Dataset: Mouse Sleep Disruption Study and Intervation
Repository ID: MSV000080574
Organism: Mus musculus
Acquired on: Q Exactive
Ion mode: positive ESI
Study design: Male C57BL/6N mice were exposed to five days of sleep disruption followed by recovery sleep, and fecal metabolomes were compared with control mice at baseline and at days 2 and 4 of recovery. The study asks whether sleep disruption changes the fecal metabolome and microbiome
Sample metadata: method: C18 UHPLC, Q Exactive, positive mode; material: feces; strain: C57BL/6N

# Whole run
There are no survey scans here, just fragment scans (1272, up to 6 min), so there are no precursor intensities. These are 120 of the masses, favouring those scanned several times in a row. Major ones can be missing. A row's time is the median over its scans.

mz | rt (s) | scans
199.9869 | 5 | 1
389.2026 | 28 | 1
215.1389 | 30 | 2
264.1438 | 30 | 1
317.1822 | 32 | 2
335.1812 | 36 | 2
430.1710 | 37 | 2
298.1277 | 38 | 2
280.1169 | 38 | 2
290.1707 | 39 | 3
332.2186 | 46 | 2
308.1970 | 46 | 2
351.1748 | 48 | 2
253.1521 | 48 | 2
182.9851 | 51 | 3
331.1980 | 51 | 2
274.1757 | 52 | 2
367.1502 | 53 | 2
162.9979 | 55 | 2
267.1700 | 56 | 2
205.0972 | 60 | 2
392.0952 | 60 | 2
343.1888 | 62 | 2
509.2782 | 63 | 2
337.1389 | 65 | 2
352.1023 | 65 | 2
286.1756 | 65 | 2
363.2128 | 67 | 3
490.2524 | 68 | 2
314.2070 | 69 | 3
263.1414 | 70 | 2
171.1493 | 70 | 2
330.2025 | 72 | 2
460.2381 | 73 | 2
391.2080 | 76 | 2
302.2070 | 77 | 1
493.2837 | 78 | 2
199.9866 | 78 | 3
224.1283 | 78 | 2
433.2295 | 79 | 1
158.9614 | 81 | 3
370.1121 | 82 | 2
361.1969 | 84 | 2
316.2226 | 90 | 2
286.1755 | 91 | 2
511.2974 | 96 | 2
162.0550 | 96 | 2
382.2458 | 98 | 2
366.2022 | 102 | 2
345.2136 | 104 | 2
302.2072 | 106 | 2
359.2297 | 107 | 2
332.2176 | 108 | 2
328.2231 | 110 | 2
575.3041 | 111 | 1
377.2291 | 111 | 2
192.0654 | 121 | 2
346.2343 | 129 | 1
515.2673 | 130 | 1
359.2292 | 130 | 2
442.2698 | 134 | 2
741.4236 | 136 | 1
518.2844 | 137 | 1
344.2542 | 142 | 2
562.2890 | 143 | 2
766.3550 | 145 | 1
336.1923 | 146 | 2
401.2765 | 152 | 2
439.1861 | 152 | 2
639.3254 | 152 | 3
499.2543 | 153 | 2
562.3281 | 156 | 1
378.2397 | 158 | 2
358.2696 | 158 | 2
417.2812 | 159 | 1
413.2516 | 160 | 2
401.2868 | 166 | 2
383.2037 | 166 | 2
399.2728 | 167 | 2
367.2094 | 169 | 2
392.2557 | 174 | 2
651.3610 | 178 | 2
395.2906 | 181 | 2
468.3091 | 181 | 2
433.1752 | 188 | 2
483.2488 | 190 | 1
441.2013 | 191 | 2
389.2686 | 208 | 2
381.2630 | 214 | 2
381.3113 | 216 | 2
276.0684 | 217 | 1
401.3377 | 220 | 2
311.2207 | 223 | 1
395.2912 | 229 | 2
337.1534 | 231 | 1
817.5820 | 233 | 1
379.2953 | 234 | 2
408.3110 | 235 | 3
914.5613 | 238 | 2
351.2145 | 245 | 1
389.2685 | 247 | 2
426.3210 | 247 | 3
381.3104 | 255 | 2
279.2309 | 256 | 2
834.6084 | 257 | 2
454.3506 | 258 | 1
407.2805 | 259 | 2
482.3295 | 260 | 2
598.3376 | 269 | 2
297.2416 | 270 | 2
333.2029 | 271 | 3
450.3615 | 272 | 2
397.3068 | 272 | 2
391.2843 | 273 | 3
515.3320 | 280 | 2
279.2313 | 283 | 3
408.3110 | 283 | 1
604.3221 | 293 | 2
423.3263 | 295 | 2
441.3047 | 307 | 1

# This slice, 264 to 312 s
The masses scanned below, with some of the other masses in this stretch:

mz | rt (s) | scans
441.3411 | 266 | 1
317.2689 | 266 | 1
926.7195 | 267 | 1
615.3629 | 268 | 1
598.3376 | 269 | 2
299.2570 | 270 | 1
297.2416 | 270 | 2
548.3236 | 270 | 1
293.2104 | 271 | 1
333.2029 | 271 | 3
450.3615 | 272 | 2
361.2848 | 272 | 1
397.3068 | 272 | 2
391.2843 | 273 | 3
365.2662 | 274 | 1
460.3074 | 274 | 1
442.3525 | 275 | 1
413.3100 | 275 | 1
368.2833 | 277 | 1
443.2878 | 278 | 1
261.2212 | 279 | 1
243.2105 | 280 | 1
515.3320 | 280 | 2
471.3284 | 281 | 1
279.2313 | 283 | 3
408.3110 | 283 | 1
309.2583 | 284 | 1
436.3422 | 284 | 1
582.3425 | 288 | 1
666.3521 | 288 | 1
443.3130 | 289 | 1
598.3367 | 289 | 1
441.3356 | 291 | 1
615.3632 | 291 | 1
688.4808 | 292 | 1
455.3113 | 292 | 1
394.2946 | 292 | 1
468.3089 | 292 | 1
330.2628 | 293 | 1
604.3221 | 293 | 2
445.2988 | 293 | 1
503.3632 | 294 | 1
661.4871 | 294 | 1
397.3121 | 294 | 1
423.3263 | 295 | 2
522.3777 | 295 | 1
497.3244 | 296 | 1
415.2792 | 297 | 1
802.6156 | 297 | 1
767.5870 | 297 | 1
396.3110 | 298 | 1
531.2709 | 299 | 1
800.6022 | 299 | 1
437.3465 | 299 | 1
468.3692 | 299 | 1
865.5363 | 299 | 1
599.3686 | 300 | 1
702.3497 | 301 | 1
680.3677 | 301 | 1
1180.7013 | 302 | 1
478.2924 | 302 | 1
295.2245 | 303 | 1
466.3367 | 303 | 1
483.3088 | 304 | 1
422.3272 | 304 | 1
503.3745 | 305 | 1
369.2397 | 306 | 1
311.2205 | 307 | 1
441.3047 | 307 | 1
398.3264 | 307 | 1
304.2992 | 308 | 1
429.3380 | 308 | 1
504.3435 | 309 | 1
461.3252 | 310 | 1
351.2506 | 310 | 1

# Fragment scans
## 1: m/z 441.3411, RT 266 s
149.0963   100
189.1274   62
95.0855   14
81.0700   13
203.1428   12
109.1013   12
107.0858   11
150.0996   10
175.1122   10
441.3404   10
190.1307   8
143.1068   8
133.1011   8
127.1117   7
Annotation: Ion C23H45N4O4+; neutral C23H44N4O4, RDBE 4; structure open.
Fragment ions: 81.0700 C6H9+; 95.0855 C7H11+; 107.0858 C8H11+; 109.1013 C8H13+; 127.1117 C8H15O+; 133.1011 C10H13+; 143.1068 C8H15O2+; 149.0963 C10H13O+; 175.1122 C12H15O+; 189.1274 C13H17O+; 203.1428 C14H19O+; 441.3404 precursor

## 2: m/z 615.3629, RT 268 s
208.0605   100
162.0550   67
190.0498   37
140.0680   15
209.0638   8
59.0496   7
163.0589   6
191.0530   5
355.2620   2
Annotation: Ion formula probably C34H51N2O8+. Estimated probability 0.65. Likely class: Steroids and steroid derivatives.
Fragment ions: 59.0496 C3H7O+; 162.0550 C9H8NO2+; 190.0498 C10H8NO3+; 208.0605 C10H10NO4+

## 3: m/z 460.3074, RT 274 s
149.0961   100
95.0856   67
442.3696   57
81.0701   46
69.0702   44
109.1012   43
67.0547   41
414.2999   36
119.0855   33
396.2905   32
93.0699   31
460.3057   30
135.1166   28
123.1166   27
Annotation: The ion is C27H42NO5+. Estimated probability 0.98.
Fragment ions: 67.0547 C5H7+; 69.0702 C5H9+; 81.0701 C6H9+; 93.0699 C7H9+; 95.0856 C7H11+; 109.1012 C8H13+; 119.0855 C9H11+; 123.1166 C9H15+; 135.1166 C10H15+; 149.0961 C10H13O+; 396.2905 C26H38NO2+ (loss of CH2O2 + H2O); 414.2999 C26H40NO3+ (loss of CH2O2); 460.3057 precursor

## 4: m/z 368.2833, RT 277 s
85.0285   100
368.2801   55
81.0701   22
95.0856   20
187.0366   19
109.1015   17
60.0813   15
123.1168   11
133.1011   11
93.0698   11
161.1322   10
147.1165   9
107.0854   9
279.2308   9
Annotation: Low-mass fragments fit 161.1322 C12H17+, 147.1165 C11H15+, 133.1011 C10H13+, 123.1168 C9H15+, 109.1015 C8H13+, 107.0854 C8H11+, 95.0856 C7H11+, 93.0698 C7H9+, 85.0285 C4H5O2+, 81.0701 C6H9+, 60.0813 C3H10N+. Possible markers: 85.0285 (the acylcarnitine marker).

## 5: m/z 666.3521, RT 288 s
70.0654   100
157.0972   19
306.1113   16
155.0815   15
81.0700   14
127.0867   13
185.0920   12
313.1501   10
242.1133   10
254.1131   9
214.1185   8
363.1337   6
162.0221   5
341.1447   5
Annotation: Ion formula probably C32H52N5O8S+. Estimated probability 0.51.
Fragment ions: 70.0654 C4H8N+; 81.0700 C6H9+; 127.0867 C6H11N2O+; 155.0815 C7H11N2O2+; 157.0972 C7H13N2O2+; 162.0221 C5H8NO3S+; 185.0920 C8H13N2O3+; 214.1185 C9H16N3O3+; 242.1133 C10H16N3O4+; 254.1131 C11H16N3O4+; 313.1501 C13H21N4O5+

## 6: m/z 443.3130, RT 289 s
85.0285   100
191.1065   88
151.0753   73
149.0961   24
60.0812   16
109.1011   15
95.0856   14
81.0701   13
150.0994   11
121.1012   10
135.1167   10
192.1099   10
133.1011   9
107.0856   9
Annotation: C28H43O4+; most likely C28H42O4 as [M+H]+. No structure assigned. Estimated probability 0.73. Likely class: Prenol lipids.
Fragment ions: 81.0701 C6H9+; 85.0285 C4H5O2+; 95.0856 C7H11+; 107.0856 C8H11+; 109.1011 C8H13+; 121.1012 C9H13+; 133.1011 C10H13+; 135.1167 C10H15+; 149.0961 C10H13O+; 151.0753 C9H11O2+; 191.1065 C12H15O2+

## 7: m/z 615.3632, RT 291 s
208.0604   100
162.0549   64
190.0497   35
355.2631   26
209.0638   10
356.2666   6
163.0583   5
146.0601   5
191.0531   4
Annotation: Ion formula probably C34H51N2O8+. Estimated probability 0.65. Likely class: Steroids and steroid derivatives.
Fragment ions: 146.0601 C9H8NO+; 162.0549 C9H8NO2+; 190.0497 C10H8NO3+; 208.0604 C10H10NO4+; 355.2631 C24H35O2+

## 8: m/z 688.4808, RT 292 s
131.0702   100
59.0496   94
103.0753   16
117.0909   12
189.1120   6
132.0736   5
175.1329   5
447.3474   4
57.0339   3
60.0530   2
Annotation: Tentatively CC(O)COC(C)COC(C)COC(C)COC(C)COC(C)COC(C)COC(C)COC(C)COC(C)COCCC(=O)O (C33H66O13, [M+NH4]+). Estimated probability 0.65.
Candidates for C33H66O13 [M+NH4]+, with the chance of each: CC(O)COC(C)COC(C)COC(C)COC(C)COC(C)COC(C)COC(C)COC(C)COC(C)COCCC(=O)O, p=65%; none of these, p=35%
Fragment ions: 59.0496 C3H7O+; 103.0753 C5H11O2+; 117.0909 C6H13O2+; 131.0702 C6H11O3+; 175.1329 C9H19O3+; 189.1120 C9H17O4+

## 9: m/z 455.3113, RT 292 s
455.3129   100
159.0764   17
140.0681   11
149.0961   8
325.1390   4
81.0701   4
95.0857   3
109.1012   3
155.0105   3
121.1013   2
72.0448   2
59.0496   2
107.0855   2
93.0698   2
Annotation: Low-mass fragments fit 159.0764 C6H11N2O3+, 149.0961 C10H13O+, 121.1013 C9H13+, 109.1012 C8H13+, 107.0855 C8H11+, 95.0857 C7H11+, 93.0698 C7H9+, 81.0701 C6H9+, 72.0448 C3H6NO+, 59.0496 C3H7O+.

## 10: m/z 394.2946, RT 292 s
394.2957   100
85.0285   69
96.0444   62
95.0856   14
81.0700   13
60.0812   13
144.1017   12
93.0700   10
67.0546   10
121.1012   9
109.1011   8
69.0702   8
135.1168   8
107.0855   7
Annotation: Ion formula probably C23H40NO4+. Estimated probability 0.79.
Fragment ions: 60.0812 C3H10N+; 67.0546 C5H7+; 69.0702 C5H9+; 81.0700 C6H9+; 85.0285 C4H5O2+; 93.0700 C7H9+; 95.0856 C7H11+; 96.0444 C5H6NO+; 107.0855 C8H11+; 109.1011 C8H13+; 121.1012 C9H13+; 135.1168 C10H15+; 144.1017 C7H14NO2+; 394.2957 precursor

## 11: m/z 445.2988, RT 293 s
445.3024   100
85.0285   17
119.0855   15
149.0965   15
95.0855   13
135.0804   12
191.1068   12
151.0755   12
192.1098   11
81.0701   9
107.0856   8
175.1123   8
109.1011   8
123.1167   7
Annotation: Low-mass fragments fit 149.0965 C10H13O+, 135.0804 C9H11O+, 123.1167 C9H15+, 119.0855 C9H11+, 109.1011 C8H13+, 107.0856 C8H11+, 95.0855 C7H11+, 85.0285 C4H5O2+, 81.0701 C6H9+.

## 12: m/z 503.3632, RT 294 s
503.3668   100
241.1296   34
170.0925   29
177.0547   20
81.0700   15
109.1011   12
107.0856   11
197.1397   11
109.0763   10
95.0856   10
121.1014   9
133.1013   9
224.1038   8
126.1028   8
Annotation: Low-mass fragments fit 133.1013 C10H13+, 121.1014 C9H13+, 109.1011 C8H13+, 109.0763 C6H9N2+, 107.0856 C8H11+, 95.0856 C7H11+, 81.0700 C6H9+.

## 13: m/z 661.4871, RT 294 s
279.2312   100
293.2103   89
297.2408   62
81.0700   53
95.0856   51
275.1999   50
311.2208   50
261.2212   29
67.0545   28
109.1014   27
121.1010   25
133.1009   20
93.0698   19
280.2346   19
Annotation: Candidate ion formulas, none certain: C36H69O10+ 0.81. The first would be C36H68O10 as [M+H]+. Assuming C36H69O10+: assigned ions: 311.2208 C18H31O4+, 297.2408 C18H33O3+, 293.2103 C18H29O3+, 279.2312 C18H31O2+, 275.1999 C18H27O2+, 261.2212 C18H29O+, 133.1009 C10H13+, 121.1010 C9H13+, 109.1014 C8H13+, 95.0856 C7H11+, 93.0698 C7H9+, 81.0700 C6H9+, 67.0545 C5H7+.

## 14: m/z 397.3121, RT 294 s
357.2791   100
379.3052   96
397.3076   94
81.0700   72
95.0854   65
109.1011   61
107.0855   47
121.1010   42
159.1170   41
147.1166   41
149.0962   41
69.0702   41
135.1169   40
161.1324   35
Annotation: The ion is C27H41O2+. Estimated probability 0.98.
Fragment ions: 69.0702 C5H9+; 81.0700 C6H9+; 95.0854 C7H11+; 107.0855 C8H11+; 109.1011 C8H13+; 121.1010 C9H13+; 135.1169 C10H15+; 147.1166 C11H15+; 149.0962 C10H13O+; 159.1170 C12H15+; 161.1324 C12H17+; 357.2791 C24H37O2+ (loss of C3H4); 397.3076 precursor

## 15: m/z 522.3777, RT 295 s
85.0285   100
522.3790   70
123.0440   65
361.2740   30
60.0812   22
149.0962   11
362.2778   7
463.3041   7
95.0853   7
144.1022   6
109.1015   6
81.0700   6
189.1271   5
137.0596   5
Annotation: C30H52NO6+; most likely C30H51NO6 as [M+H]+. No structure assigned. Estimated probability 0.83. Likely class: Fatty Acyls.
Candidates for C30H51NO6 [M+H]+, with the chance of each: C[N+](C)(C)CC(CC(=O)[O-])OC(=O)CCCCCCCCCCCCCCCCc1cc(O)cc(O)c1 (in silico), p=13%; CC(CCCCCCCCCCCCCCc1cc(O)cc(O)c1)C(=O)OC(CC(=O)[O-])C[N+](C)(C)C (in silico), p=4%; none of these, p=83%
Fragment ions: 60.0812 C3H10N+; 81.0700 C6H9+; 85.0285 C4H5O2+; 95.0853 C7H11+; 109.1015 C8H13+; 123.0440 C7H7O2+; 137.0596 C8H9O2+; 144.1022 C7H14NO2+; 149.0962 C10H13O+; 189.1271 C13H17O+; 361.2740 C23H37O3+; 463.3041 C27H43O6+ (loss of C3H9N); 522.3790 precursor

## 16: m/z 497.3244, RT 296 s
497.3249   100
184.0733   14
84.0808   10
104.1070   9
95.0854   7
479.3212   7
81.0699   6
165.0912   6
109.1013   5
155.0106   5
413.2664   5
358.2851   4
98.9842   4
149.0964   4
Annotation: Low-mass fragments fit 149.0964 C10H13O+, 109.1013 C8H13+, 104.1070 C5H14NO+, 95.0854 C7H11+, 84.0808 C5H10N+, 81.0699 C6H9+. Possible markers: 104.1070 (choline), 84.0808 (lysine or pipecolate immonium).

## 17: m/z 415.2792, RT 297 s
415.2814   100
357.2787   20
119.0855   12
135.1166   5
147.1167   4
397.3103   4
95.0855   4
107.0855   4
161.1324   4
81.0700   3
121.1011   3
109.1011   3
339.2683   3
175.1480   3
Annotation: [M+Na]+ of C24H40O4; probably ChenoDeoxyCholic acid, CC(CCC(=O)O)C1CCC2C3C(O)CC4CC(O)CCC4(C)C3CCC12C or a near isomer. Estimated probability 0.85. Likely class: Steroids and steroid derivatives.
Fragment ions: 81.0700 C6H9+; 95.0855 C7H11+; 107.0855 C8H11+; 109.1011 C8H13+; 119.0855 C9H11+; 121.1011 C9H13+; 135.1166 C10H15+; 147.1167 C11H15+; 161.1324 C12H17+; 175.1480 C13H19+; 339.2683 C24H35O+; 357.2787 C24H37O2+; 415.2814 precursor

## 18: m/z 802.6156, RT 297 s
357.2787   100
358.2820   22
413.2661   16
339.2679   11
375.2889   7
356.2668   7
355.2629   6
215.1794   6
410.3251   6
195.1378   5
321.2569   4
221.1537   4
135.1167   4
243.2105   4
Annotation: Comes out with scan 17, and the two masses fit one molecule, C24H40O4, as [M+Na]+ there and [2M+NH4]+ here. The ion is then C48H84NO8+.
Fragment ions: 135.1167 C10H15+; 195.1378 C12H19O2+; 215.1794 C16H23+; 221.1537 C14H21O2+; 321.2569 C24H33+; 339.2679 C24H35O+; 355.2629 C24H35O2+; 357.2787 C24H37O2+; 375.2889 C24H39O3+; 410.3251 C24H44NO4+

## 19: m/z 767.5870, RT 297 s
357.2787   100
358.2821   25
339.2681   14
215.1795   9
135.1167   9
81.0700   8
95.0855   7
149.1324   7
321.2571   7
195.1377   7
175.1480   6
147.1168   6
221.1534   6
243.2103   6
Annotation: [M+H]+ of C48H78O7; a weak lead is CC(CCC(=O)OC1CCC2(C)C(CCC3C2CC(O)C2(C)C(C(C)CCC(=O)O)CCC32)C1)C1CCC2C3CCC4CC(O)CCC4(C)C3CC(O)C12C or something close to it. Estimated probability 0.51. Likely class: Steroids and steroid derivatives.
Fragment ions: 81.0700 C6H9+; 95.0855 C7H11+; 135.1167 C10H15+; 147.1168 C11H15+; 149.1324 C11H17+; 175.1480 C13H19+; 195.1377 C12H19O2+; 215.1795 C16H23+; 221.1534 C14H21O2+; 243.2103 C18H27+; 321.2571 C24H33+; 339.2681 C24H35O+; 357.2787 C24H37O2+

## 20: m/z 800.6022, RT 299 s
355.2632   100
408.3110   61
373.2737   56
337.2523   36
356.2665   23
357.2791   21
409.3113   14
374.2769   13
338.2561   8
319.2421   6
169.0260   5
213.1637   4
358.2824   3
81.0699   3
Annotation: Ion formula probably C48H82NO8+. This ion alone may not settle the call. Estimated probability 0.79.
Fragment ions: 213.1637 C16H21+; 319.2421 C24H31+; 337.2523 C24H33O+; 355.2632 C24H35O2+; 357.2791 C24H37O2+; 373.2737 C24H37O3+; 408.3110 C24H42NO4+

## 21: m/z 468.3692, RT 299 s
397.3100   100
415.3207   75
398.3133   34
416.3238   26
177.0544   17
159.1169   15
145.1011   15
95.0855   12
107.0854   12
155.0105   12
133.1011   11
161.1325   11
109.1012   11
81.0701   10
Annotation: Likely trihydroxycholestanoic acid, CC(CCCC(C)C1CCC2C3C(O)CC4CC(O)CCC4(C)C3CC(O)C12C)C(=O)O (C27H46O5, [M+NH4]+). Estimated probability 0.76. Likely class: Steroids and steroid derivatives.
Candidates for C27H46O5 [M+NH4]+, with the chance of each: trihydroxycholestanoic acid, CC(CCCC(C)C1CCC2C3C(O)CC4CC(O)CCC4(C)C3CC(O)C12C)C(=O)O, p=76%; CC(CCCC(C)C1CC(O)C2C3C(O)CC4CC(O)CCC4(C)C3CCC12C)C(=O)O, p=3%; none of these, p=21%
Fragment ions: 81.0701 C6H9+; 95.0855 C7H11+; 107.0854 C8H11+; 109.1012 C8H13+; 133.1011 C10H13+; 145.1011 C11H13+; 159.1169 C12H15+; 161.1325 C12H17+; 177.0544 C10H9O3+; 397.3100 C27H41O2+; 415.3207 C27H43O3+ (loss of 2 H2O + NH3)

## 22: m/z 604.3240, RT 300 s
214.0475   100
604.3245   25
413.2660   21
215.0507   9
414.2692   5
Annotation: Ion formula probably C34H47NNaO7+. Estimated probability 0.64.
Candidates for C34H47NO7 [M+Na]+, with the chance of each: CC(CCC(=O)O)C1CCC2C3C(O)CC4CC(OC(=O)CC5C(=O)Nc6ccccc65)CCC4(C)C3CC(O)C12C (in silico), p=23%; none of these, p=77%
Fragment ions: 214.0475 C10H9NNaO3+; 413.2660 C24H38NaO4+; 604.3245 precursor

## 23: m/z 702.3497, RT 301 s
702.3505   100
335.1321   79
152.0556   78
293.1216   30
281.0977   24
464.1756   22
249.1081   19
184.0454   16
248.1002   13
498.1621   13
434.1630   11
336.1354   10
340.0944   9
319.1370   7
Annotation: C33H53N5NaO8S+; most likely C33H53N5O8S as [M+Na]+. No structure assigned. Estimated probability 0.76.
Fragment ions: 152.0556 C4H10NO5+; 184.0454 C4H10NO7+; 248.1002 C10H15N3NaO3+; 249.1081 C9H17N2O6+; 498.1621 C18H29N5NaO8S+; 702.3505 precursor

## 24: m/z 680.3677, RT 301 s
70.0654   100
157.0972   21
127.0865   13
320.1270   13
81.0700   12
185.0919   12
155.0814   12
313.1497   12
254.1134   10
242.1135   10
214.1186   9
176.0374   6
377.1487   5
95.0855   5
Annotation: Appears at about the same time as scan 23, and the two masses fit one molecule, C33H53N5O8S, as [M+Na]+ there and [M+H]+ here. The ion is then C33H54N5O8S+.
Fragment ions: 70.0654 C4H8N+; 81.0700 C6H9+; 95.0855 C7H11+; 127.0865 C6H11N2O+; 155.0814 C7H11N2O2+; 157.0972 C7H13N2O2+; 176.0374 C6H10NO3S+; 185.0919 C8H13N2O3+; 214.1186 C9H16N3O3+; 242.1135 C10H16N3O4+; 254.1134 C11H16N3O4+; 377.1487 C14H25N4O6S+

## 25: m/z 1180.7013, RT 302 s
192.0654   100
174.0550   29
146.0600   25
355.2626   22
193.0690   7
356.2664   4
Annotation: C68H98N3O14+; most likely C34H47NO7 as [2M+NH4]+. No structure assigned. Estimated probability 0.91. Likely class: Steroids and steroid derivatives. This ion alone may not settle the call.
Fragment ions: 146.0600 C9H8NO+; 174.0550 C10H8NO2+; 192.0654 C10H10NO3+; 355.2626 C24H35O2+

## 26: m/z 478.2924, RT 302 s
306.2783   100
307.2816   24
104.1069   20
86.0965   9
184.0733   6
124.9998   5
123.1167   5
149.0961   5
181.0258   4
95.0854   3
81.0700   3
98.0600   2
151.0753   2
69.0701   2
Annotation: [M+H]+ of C23H44NO7P; a weak lead is GP-NAE 18:2, CCCCCC=CCC=CCCCCCCCC(=O)NCCOP(=O)(O)OCC(O)CO or something close to it. Estimated probability 0.63. Likely class: Glycerophospholipids.
Fragment ions: 86.0965 C5H12N+; 104.1069 C5H14NO+; 123.1167 C9H15+; 124.9998 C2H6O4P+; 149.0961 C10H13O+; 184.0733 C5H15NO4P+; 306.2783 C20H36NO+

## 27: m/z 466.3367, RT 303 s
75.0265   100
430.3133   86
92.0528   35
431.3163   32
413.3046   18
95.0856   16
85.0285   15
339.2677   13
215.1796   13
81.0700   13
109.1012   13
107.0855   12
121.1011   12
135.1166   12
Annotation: C27H48NO3S+; most likely C27H47NO3S as [M+H]+. No structure assigned. Estimated probability 0.83. Likely class: Steroids and steroid derivatives.
Candidates for C27H47NO3S [M+H]+, with the chance of each: CSCCNC(=O)CCC(C)C1CCC2C3CCC4CC(O)CCC4(C)C3CC(O)C12C, p=16%; CSCCNC(=O)CCC(C)C1CCC2C3C(O)CC4CC(O)CCC4(C)C3CCC12C, p=11%; CSCCNC(=O)CCC(C)C1CCC2C3CC(O)C4CC(O)CCC4(C)C3CCC12C (in silico), p=3%; none of these, p=70%
Fragment ions: 75.0265 C3H7S+; 81.0700 C6H9+; 85.0285 C4H5O2+; 92.0528 C3H10NS+; 95.0856 C7H11+; 107.0855 C8H11+; 109.1012 C8H13+; 121.1011 C9H13+; 135.1166 C10H15+; 215.1796 C16H23+; 339.2677 C24H35O+; 430.3133 C27H44NOS+ (loss of 2 H2O)

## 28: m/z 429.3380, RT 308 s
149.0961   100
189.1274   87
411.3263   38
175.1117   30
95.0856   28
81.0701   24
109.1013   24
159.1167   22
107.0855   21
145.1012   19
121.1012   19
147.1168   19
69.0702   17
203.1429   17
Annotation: The ion is C28H45O3+. Estimated probability 1.00.
Candidates for C28H44O3 [M+H]+, with the chance of each: Ergosterol peroxide, CC(C)C(C)C=CC(C)C1CCC2C1(C)CCC1C23C=CC2(CC(O)CCC12C)OO3, p=7%; 4-carboxyzymosterol, CC(C)=CCCC(C)C1CCC2C3=C(CCC21C)C1(C)CCC(O)C(C(=O)O)C1CC3, p=5%; C=C(CCC(C)C1CCC2C3C(=O)C=C4CC(O)CCC4(C)C3CCC12C)C(C)(C)O, p=3%; none of these, p=85%
Fragment ions: 69.0702 C5H9+; 81.0701 C6H9+; 95.0856 C7H11+; 107.0855 C8H11+; 109.1013 C8H13+; 121.1012 C9H13+; 145.1012 C11H13+; 147.1168 C11H15+; 149.0961 C10H13O+; 159.1167 C12H15+; 175.1117 C12H15O+; 189.1274 C13H17O+; 203.1429 C14H19O+; 411.3263 C28H43O2+ (loss of H2O)

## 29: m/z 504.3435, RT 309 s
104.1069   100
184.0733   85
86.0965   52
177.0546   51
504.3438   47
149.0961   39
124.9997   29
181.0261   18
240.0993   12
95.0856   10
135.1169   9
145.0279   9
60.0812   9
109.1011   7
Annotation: The ion is C26H51NO6P+. Estimated probability 1.00. Likely class: Glycerophospholipids.
Fragment ions: 60.0812 C3H10N+; 86.0965 C5H12N+; 95.0856 C7H11+; 104.1069 C5H14NO+; 109.1011 C8H13+; 124.9997 C2H6O4P+; 135.1169 C10H15+; 145.0279 C9H5O2+; 149.0961 C10H13O+; 177.0546 C10H9O3+; 181.0261 C5H10O5P+; 184.0733 C5H15NO4P+; 240.0993 C8H19NO5P+; 504.3438 precursor

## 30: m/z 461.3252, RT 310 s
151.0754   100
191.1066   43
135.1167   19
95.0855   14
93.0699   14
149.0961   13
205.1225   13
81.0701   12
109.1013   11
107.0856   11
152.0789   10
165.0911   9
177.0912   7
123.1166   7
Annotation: C28H45O5+; most likely C28H44O5 as [M+H]+. No structure assigned. Estimated probability 0.81. Likely class: Prenol lipids.
Fragment ions: 81.0701 C6H9+; 93.0699 C7H9+; 95.0855 C7H11+; 107.0856 C8H11+; 109.1013 C8H13+; 123.1166 C9H15+; 135.1167 C10H15+; 149.0961 C10H13O+; 151.0754 C9H11O2+; 165.0911 C10H13O2+; 177.0912 C11H13O2+; 191.1066 C12H15O2+; 205.1225 C13H17O2+

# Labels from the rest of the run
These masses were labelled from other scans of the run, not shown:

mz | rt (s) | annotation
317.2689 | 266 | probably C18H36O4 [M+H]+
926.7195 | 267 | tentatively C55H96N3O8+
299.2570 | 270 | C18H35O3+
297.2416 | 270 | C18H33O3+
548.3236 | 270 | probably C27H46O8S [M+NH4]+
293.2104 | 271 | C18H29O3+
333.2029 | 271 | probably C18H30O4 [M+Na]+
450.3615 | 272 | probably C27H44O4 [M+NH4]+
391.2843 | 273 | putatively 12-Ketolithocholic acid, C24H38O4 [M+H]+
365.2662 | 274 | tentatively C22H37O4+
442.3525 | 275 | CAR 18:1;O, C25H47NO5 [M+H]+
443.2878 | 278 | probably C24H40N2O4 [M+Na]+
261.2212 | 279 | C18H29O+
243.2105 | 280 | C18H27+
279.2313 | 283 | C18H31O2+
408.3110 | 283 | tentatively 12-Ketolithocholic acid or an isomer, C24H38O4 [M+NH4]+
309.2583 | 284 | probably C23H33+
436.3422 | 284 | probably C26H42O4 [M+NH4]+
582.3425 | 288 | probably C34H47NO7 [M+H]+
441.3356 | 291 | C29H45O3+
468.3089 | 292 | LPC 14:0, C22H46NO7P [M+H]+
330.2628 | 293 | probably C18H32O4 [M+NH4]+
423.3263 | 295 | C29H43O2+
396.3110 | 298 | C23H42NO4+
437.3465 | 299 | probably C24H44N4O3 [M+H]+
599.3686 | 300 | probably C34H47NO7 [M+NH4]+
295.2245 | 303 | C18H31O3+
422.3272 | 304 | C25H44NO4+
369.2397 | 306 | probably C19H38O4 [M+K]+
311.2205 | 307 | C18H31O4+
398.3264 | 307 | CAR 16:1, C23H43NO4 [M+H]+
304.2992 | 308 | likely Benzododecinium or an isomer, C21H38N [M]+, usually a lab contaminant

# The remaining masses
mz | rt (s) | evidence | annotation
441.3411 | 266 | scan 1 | C23H45N4O4+
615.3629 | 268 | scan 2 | tentatively C34H51N2O8+
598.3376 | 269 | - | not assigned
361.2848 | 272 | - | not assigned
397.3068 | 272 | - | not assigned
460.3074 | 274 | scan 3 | C27H42NO5+
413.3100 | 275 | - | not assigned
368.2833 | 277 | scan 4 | not assigned
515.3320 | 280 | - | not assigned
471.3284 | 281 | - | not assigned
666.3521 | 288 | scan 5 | tentatively C32H52N5O8S+
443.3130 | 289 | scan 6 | probably C28H42O4 [M+H]+
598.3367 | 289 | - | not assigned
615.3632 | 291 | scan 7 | tentatively C34H51N2O8+
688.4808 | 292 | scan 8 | tentatively CC(O)COC(C)COC(C)COC(C)COC(C)COC(C)COC(C)COC(C)COC(C)COC(C)COCCC(=O)O, C33H66O13 [M+NH4]+, usually a lab contaminant
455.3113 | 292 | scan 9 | not assigned
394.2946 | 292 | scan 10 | tentatively C23H40NO4+
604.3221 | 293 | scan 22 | tentatively C34H47NNaO7+
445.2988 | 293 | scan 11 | not assigned
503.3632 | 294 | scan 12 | not assigned
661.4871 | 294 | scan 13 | not assigned
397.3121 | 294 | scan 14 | C27H41O2+
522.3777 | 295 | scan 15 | probably C30H51NO6 [M+H]+
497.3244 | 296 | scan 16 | not assigned
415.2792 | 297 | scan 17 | likely ChenoDeoxyCholic acid or an isomer, C24H40O4 [M+Na]+
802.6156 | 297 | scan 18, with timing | probably [2M+NH4]+ of the molecule that gives 415.2792 (likely ChenoDeoxyCholic acid or an isomer)
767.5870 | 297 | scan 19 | tentatively CC(CCC(=O)OC1CCC2(C)C(CCC3C2CC(O)C2(C)C(C(C)CCC(=O)O)CCC32)C1)C1CCC2C3CCC4CC(O)CCC4(C)C3CC(O)C12C or an isomer, C48H78O7 [M+H]+
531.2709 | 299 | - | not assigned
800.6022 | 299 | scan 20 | tentatively C48H82NO8+
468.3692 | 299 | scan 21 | likely trihydroxycholestanoic acid, C27H46O5 [M+NH4]+
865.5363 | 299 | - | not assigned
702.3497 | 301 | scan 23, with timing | probably [M+Na]+ of the molecule that gives 680.3677 (C33H53N5O8S)
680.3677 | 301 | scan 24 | probably C33H53N5O8S [M+H]+
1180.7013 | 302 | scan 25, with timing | probably [2M+NH4]+ of the molecule that gives 599.3686 (C34H47NO7)
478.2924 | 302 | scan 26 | tentatively GP-NAE 18:2 or an isomer, C23H44NO7P [M+H]+
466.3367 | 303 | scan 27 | probably C27H47NO3S [M+H]+
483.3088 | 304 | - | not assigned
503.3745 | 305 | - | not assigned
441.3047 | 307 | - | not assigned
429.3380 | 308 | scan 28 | C28H45O3+
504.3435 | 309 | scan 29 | C26H51NO6P+
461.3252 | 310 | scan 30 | probably C28H44O5 [M+H]+
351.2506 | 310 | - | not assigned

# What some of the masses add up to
- At 297 s, 2 masses probably come from one molecule, likely ChenoDeoxyCholic acid or an isomer (C24H40O4): 415.2792 [M+Na]+ and 802.6156 [2M+NH4]+.
- At 300 s, 2 masses probably come from one molecule, C34H47NO7: 599.3686 [M+NH4]+ and 1180.7013 [2M+NH4]+.
- At 301 s, 2 masses probably come from one molecule, C33H53N5O8S: 680.3677 [M+H]+ and 702.3497 [M+Na]+.